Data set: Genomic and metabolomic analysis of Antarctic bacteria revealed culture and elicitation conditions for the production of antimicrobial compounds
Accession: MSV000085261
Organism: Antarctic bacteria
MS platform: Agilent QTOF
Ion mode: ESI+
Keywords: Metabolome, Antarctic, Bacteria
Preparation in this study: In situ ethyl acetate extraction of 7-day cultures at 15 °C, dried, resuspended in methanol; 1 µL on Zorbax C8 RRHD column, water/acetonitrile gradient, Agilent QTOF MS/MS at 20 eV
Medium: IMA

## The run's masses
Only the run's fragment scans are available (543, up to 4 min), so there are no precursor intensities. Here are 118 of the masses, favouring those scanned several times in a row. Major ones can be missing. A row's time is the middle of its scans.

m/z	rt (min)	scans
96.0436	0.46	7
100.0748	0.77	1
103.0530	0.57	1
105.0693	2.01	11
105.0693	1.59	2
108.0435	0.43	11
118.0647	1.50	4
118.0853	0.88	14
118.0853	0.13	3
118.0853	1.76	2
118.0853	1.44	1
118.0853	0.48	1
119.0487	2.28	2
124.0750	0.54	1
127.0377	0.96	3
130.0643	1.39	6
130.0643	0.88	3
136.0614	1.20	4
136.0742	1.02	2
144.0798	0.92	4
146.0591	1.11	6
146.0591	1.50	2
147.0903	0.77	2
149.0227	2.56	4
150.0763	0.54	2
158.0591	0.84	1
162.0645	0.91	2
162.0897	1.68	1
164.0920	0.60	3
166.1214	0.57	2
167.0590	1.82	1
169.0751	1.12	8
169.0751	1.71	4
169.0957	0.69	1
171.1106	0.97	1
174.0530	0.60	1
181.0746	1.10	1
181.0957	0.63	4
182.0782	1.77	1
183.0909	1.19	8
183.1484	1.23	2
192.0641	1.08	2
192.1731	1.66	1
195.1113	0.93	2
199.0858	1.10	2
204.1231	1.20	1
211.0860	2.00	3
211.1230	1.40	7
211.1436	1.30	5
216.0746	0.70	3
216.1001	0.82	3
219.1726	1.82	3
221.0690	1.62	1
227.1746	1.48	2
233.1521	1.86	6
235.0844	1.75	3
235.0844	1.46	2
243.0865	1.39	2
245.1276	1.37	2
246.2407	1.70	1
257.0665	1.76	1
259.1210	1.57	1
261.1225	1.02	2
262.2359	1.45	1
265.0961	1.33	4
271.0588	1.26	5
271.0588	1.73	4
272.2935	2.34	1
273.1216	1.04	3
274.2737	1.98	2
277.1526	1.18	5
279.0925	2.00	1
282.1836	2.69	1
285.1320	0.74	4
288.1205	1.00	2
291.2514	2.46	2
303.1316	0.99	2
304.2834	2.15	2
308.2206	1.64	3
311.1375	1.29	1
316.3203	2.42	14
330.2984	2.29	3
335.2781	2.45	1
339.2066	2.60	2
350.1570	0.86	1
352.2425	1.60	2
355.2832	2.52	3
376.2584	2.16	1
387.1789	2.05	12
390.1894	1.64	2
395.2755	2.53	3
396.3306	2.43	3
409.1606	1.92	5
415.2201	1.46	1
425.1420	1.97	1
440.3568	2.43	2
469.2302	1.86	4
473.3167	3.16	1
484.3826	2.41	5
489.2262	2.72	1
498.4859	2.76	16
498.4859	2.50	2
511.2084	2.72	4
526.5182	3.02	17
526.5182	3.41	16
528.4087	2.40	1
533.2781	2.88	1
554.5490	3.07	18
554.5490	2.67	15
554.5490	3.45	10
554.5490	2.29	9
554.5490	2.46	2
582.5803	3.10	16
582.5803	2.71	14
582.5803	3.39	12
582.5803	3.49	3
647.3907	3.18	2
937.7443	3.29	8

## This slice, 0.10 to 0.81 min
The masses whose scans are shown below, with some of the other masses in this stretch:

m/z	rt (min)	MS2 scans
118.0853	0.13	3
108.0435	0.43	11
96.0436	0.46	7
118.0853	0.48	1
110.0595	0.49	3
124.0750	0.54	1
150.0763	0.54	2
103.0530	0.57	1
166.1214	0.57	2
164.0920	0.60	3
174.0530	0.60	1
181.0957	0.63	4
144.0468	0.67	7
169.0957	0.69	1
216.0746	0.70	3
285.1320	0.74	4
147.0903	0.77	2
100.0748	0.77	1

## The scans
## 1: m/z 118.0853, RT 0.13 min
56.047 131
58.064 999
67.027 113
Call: Ion formula C5H12NO2+; adduct and structure open. Confidence 0.98.
Peak assignments:
- 58.064: C3H8N+ loss of C2H4O2

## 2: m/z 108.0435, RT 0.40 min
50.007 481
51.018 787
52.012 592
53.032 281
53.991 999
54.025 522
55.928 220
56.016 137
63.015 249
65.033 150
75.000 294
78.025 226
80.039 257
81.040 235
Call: Ion formula probably C6H6NO+. This scan alone may not settle the call. Some main peaks are unassigned, so the spectrum may be mixed.

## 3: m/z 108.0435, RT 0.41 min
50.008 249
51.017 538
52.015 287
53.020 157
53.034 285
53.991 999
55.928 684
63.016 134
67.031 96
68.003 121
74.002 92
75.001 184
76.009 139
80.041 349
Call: Ion formula probably C6H6NO+. This scan alone may not settle the call. Some main peaks are unassigned, so the spectrum may be mixed.

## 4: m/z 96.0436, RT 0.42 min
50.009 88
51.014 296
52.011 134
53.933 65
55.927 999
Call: Ion formula probably C5H6NO+. Some main peaks are unassigned, so the spectrum may be mixed.

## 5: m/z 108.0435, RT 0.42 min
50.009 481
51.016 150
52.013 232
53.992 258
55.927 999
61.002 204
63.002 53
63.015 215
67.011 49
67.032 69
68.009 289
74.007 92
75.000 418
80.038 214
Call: Ion formula probably C6H6NO+. This scan alone may not settle the call. Some main peaks are unassigned, so the spectrum may be mixed.

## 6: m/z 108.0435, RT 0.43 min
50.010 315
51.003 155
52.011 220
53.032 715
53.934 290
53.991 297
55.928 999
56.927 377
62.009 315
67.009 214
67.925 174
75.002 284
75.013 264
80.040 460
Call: Ion formula probably C6H6NO+. This scan alone may not settle the call. Some main peaks are unassigned, so the spectrum may be mixed.

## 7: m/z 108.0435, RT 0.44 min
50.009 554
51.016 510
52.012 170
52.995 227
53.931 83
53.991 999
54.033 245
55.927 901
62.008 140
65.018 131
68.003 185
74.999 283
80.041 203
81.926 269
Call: Ion formula probably C6H6NO+. This scan alone may not settle the call. Some main peaks are unassigned, so the spectrum may be mixed.

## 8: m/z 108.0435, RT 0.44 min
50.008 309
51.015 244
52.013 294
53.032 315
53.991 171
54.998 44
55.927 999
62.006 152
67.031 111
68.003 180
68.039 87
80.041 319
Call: Ion formula probably C6H6NO+. This scan alone may not settle the call. Some main peaks are unassigned, so the spectrum may be mixed.

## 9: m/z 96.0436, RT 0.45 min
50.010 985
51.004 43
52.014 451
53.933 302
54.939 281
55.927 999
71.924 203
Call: Ion formula C5H6NO+; adduct and structure open. This scan alone may not settle the call. Some main peaks are unassigned, so the spectrum may be mixed.

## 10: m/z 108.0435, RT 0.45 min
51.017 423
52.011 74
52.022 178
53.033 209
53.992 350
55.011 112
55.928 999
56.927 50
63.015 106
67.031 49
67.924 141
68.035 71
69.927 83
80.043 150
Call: Ion formula C6H6NO+; adduct and structure open. This scan alone may not settle the call. Some main peaks are unassigned, so the spectrum may be mixed.

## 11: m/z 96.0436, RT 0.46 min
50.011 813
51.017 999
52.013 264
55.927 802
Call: Ion formula probably C5H6NO+. This scan alone may not settle the call. Some main peaks are unassigned, so the spectrum may be mixed.

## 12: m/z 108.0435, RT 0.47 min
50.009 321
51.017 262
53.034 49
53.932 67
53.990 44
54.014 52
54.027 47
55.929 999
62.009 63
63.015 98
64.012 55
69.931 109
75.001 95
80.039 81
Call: Ion formula probably C6H6NO+. This scan alone may not settle the call. Some main peaks are unassigned, so the spectrum may be mixed.

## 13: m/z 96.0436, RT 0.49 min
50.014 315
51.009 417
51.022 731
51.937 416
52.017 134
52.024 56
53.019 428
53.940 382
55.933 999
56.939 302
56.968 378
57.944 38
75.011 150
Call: Ion formula probably C5H6NO+. Some main peaks are unassigned, so the spectrum may be mixed.

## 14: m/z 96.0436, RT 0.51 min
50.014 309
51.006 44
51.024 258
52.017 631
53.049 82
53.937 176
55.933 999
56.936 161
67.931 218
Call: Ion formula probably C5H6NO+. Some main peaks are unassigned, so the spectrum may be mixed.

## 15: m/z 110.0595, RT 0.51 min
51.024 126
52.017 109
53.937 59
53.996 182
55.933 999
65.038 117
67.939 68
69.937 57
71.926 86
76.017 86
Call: Ion formula probably C6H8NO+. Some main peaks are unassigned, so the spectrum may be mixed.

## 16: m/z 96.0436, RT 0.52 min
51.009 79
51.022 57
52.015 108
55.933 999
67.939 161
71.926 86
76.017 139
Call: Ion formula C5H6NO+; adduct and structure open. This scan alone may not settle the call. Some main peaks are unassigned, so the spectrum may be mixed.

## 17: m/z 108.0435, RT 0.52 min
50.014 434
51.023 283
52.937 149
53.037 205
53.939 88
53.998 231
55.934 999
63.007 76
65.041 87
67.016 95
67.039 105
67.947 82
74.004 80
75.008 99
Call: Ion formula C6H6NO+; adduct and structure open. This scan alone may not settle the call. Some main peaks are unassigned, so the spectrum may be mixed.

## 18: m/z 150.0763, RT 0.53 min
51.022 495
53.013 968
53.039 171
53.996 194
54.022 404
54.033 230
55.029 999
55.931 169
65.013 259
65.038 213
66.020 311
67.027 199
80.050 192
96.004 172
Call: Tentatively 3-methyladenine, Cn1cnc(=N)c2nc[nH]c21 (C6H7N5, [M+H]+). Confidence 0.58.
Possible structures for C6H7N5 [M+H]+ (probability):
- 3-methyladenine, Cn1cnc(=N)c2nc[nH]c21: 0.58
- CNc1ncnc2nc[nH]c12: 0.08
- other: 0.34
Peak assignments:
- 53.013: C2HN2+ loss of C4H7N3
- 54.033: C3H4N+ loss of C3H4N4
- 55.029: C2H3N2+ loss of C4H5N3
- 65.013: C3HN2+ loss of C3H7N3
- 67.027: C3H3N2+ loss of C3H5N3

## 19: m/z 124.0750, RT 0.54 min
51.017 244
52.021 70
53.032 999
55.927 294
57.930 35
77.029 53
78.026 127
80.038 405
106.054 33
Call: Ion formula C7H10NO+; adduct and structure open. Some main peaks are unassigned, so the spectrum may be mixed.

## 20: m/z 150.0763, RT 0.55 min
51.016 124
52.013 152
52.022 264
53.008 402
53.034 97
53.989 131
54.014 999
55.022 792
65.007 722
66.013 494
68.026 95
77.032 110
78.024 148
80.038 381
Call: C6H8N5+; most likely C6H7N5 as [M+H]+. No structure assigned. Some main peaks are unassigned, so the spectrum may be mixed.

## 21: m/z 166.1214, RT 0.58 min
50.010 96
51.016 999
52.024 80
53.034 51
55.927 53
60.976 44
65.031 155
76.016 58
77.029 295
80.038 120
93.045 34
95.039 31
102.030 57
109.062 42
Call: Ion formula probably C10H16NO+. Some main peaks are unassigned, so the spectrum may be mixed.

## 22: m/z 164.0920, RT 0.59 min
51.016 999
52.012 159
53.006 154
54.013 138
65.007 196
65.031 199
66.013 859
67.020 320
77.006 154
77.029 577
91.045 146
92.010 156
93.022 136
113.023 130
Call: Ion formula C7H10N5+; adduct and structure open. This scan alone may not settle the call. Some main peaks are unassigned, so the spectrum may be mixed.

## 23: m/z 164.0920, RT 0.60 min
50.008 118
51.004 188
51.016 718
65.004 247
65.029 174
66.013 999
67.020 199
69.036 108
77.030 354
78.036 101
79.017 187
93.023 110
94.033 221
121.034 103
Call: Ion formula C7H10N5+; adduct and structure open. This scan alone may not settle the call. Some main peaks are unassigned, so the spectrum may be mixed.

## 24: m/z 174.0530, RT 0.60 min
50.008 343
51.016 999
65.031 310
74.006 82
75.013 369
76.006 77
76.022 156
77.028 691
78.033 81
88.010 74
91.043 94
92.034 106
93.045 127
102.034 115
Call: Ion formula probably C10H8NO2+. This scan alone may not settle the call. Some main peaks are unassigned, so the spectrum may be mixed.

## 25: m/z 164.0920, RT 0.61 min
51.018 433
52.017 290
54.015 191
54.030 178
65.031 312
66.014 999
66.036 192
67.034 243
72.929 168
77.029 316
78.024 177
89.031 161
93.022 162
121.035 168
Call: Ion formula C7H10N5+; adduct and structure open. This scan alone may not settle the call. Some main peaks are unassigned, so the spectrum may be mixed.

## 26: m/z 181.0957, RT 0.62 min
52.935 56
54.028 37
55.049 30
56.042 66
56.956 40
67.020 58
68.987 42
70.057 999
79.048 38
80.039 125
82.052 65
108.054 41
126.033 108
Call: Ion formula probably C9H13N2O2+. This scan alone may not settle the call. Some main peaks are unassigned, so the spectrum may be mixed.

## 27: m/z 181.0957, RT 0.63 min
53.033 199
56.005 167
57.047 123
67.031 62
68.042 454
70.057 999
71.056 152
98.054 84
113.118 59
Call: Ion formula probably C9H13N2O2+. This scan alone may not settle the call. Some main peaks are unassigned, so the spectrum may be mixed.

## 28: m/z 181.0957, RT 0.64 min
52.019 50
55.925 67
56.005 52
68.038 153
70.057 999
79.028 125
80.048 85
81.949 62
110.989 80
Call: Ion formula probably C9H13N2O2+. This scan alone may not settle the call. Some main peaks are unassigned, so the spectrum may be mixed.

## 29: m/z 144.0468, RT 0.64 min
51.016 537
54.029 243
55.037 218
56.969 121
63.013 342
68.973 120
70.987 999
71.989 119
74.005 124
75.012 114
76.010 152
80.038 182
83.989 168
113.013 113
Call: Ion formula probably C6H10NOS+. This scan alone may not settle the call. Some main peaks are unassigned, so the spectrum may be mixed.

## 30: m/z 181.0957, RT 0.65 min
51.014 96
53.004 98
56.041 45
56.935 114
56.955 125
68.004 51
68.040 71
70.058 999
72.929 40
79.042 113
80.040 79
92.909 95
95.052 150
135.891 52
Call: Ion formula probably C9H13N2O2+. This scan alone may not settle the call. Some main peaks are unassigned, so the spectrum may be mixed.

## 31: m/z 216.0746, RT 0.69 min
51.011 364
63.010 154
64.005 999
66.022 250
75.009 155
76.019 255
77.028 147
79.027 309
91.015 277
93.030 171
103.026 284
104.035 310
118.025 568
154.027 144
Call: Ion formula probably C11H10N3O2+. This scan alone may not settle the call.

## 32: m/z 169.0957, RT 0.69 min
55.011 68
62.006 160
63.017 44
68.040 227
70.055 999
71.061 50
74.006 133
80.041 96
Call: Ion formula probably C8H13N2O2+. This scan alone may not settle the call. Some main peaks are unassigned, so the spectrum may be mixed.

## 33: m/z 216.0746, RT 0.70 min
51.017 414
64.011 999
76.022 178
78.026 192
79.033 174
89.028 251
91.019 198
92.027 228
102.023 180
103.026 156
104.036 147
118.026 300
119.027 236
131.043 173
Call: Ion formula probably C11H10N3O2+. This scan alone may not settle the call. Some main peaks are unassigned, so the spectrum may be mixed.

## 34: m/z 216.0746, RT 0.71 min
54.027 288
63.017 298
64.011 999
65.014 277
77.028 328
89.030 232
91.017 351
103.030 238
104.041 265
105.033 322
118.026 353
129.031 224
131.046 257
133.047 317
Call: Ion formula probably C11H10N3O2+. This scan alone may not settle the call. Some main peaks are unassigned, so the spectrum may be mixed.

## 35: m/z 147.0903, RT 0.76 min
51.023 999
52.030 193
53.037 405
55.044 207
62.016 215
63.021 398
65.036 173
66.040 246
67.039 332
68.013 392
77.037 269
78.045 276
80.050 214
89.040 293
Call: Ion formula probably C9H11N2+. Confidence 0.73.
Peak assignments:
- 51.023: C4H3+ loss of C5H8N2
- 53.037: C4H5+ loss of C5H6N2
- 63.021: C5H3+ loss of C4H8N2
- 77.037: C6H5+ loss of C3H6N2
- 80.050: C5H6N+ loss of C4H5N
- 89.040: C7H5+ loss of C2H6N2

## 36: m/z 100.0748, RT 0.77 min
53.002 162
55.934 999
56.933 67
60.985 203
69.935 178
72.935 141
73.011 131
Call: Ion formula probably C5H10NO+. Some main peaks are unassigned, so the spectrum may be mixed.

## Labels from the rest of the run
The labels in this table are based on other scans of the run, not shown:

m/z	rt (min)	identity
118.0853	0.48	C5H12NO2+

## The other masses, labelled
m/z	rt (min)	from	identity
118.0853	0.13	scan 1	C5H12NO2+
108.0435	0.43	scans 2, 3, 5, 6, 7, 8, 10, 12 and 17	tentatively C6H6NO+ (the spectrum may be mixed)
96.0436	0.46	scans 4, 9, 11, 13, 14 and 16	tentatively C5H6NO+ (the spectrum may be mixed)
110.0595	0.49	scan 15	tentatively C6H8NO+ (the spectrum may be mixed)
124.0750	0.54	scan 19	probably C7H10NO+ (the spectrum may be mixed)
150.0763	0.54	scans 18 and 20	tentatively 3-methyladenine, C6H7N5 [M+H]+
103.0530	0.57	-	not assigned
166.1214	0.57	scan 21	tentatively C10H16NO+ (the spectrum may be mixed)
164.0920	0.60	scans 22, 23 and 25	probably C7H10N5+ (the spectrum may be mixed)
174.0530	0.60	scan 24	tentatively C10H8NO2+ (the spectrum may be mixed)
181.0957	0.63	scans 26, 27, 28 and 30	tentatively C9H13N2O2+ (the spectrum may be mixed)
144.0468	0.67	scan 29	tentatively C6H10NOS+ (the spectrum may be mixed)
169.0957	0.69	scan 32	tentatively C8H13N2O2+ (the spectrum may be mixed)
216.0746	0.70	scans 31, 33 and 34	tentatively C11H10N3O2+
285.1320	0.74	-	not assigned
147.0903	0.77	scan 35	tentatively C9H11N2+
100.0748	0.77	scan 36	tentatively C5H10NO+ (the spectrum may be mixed)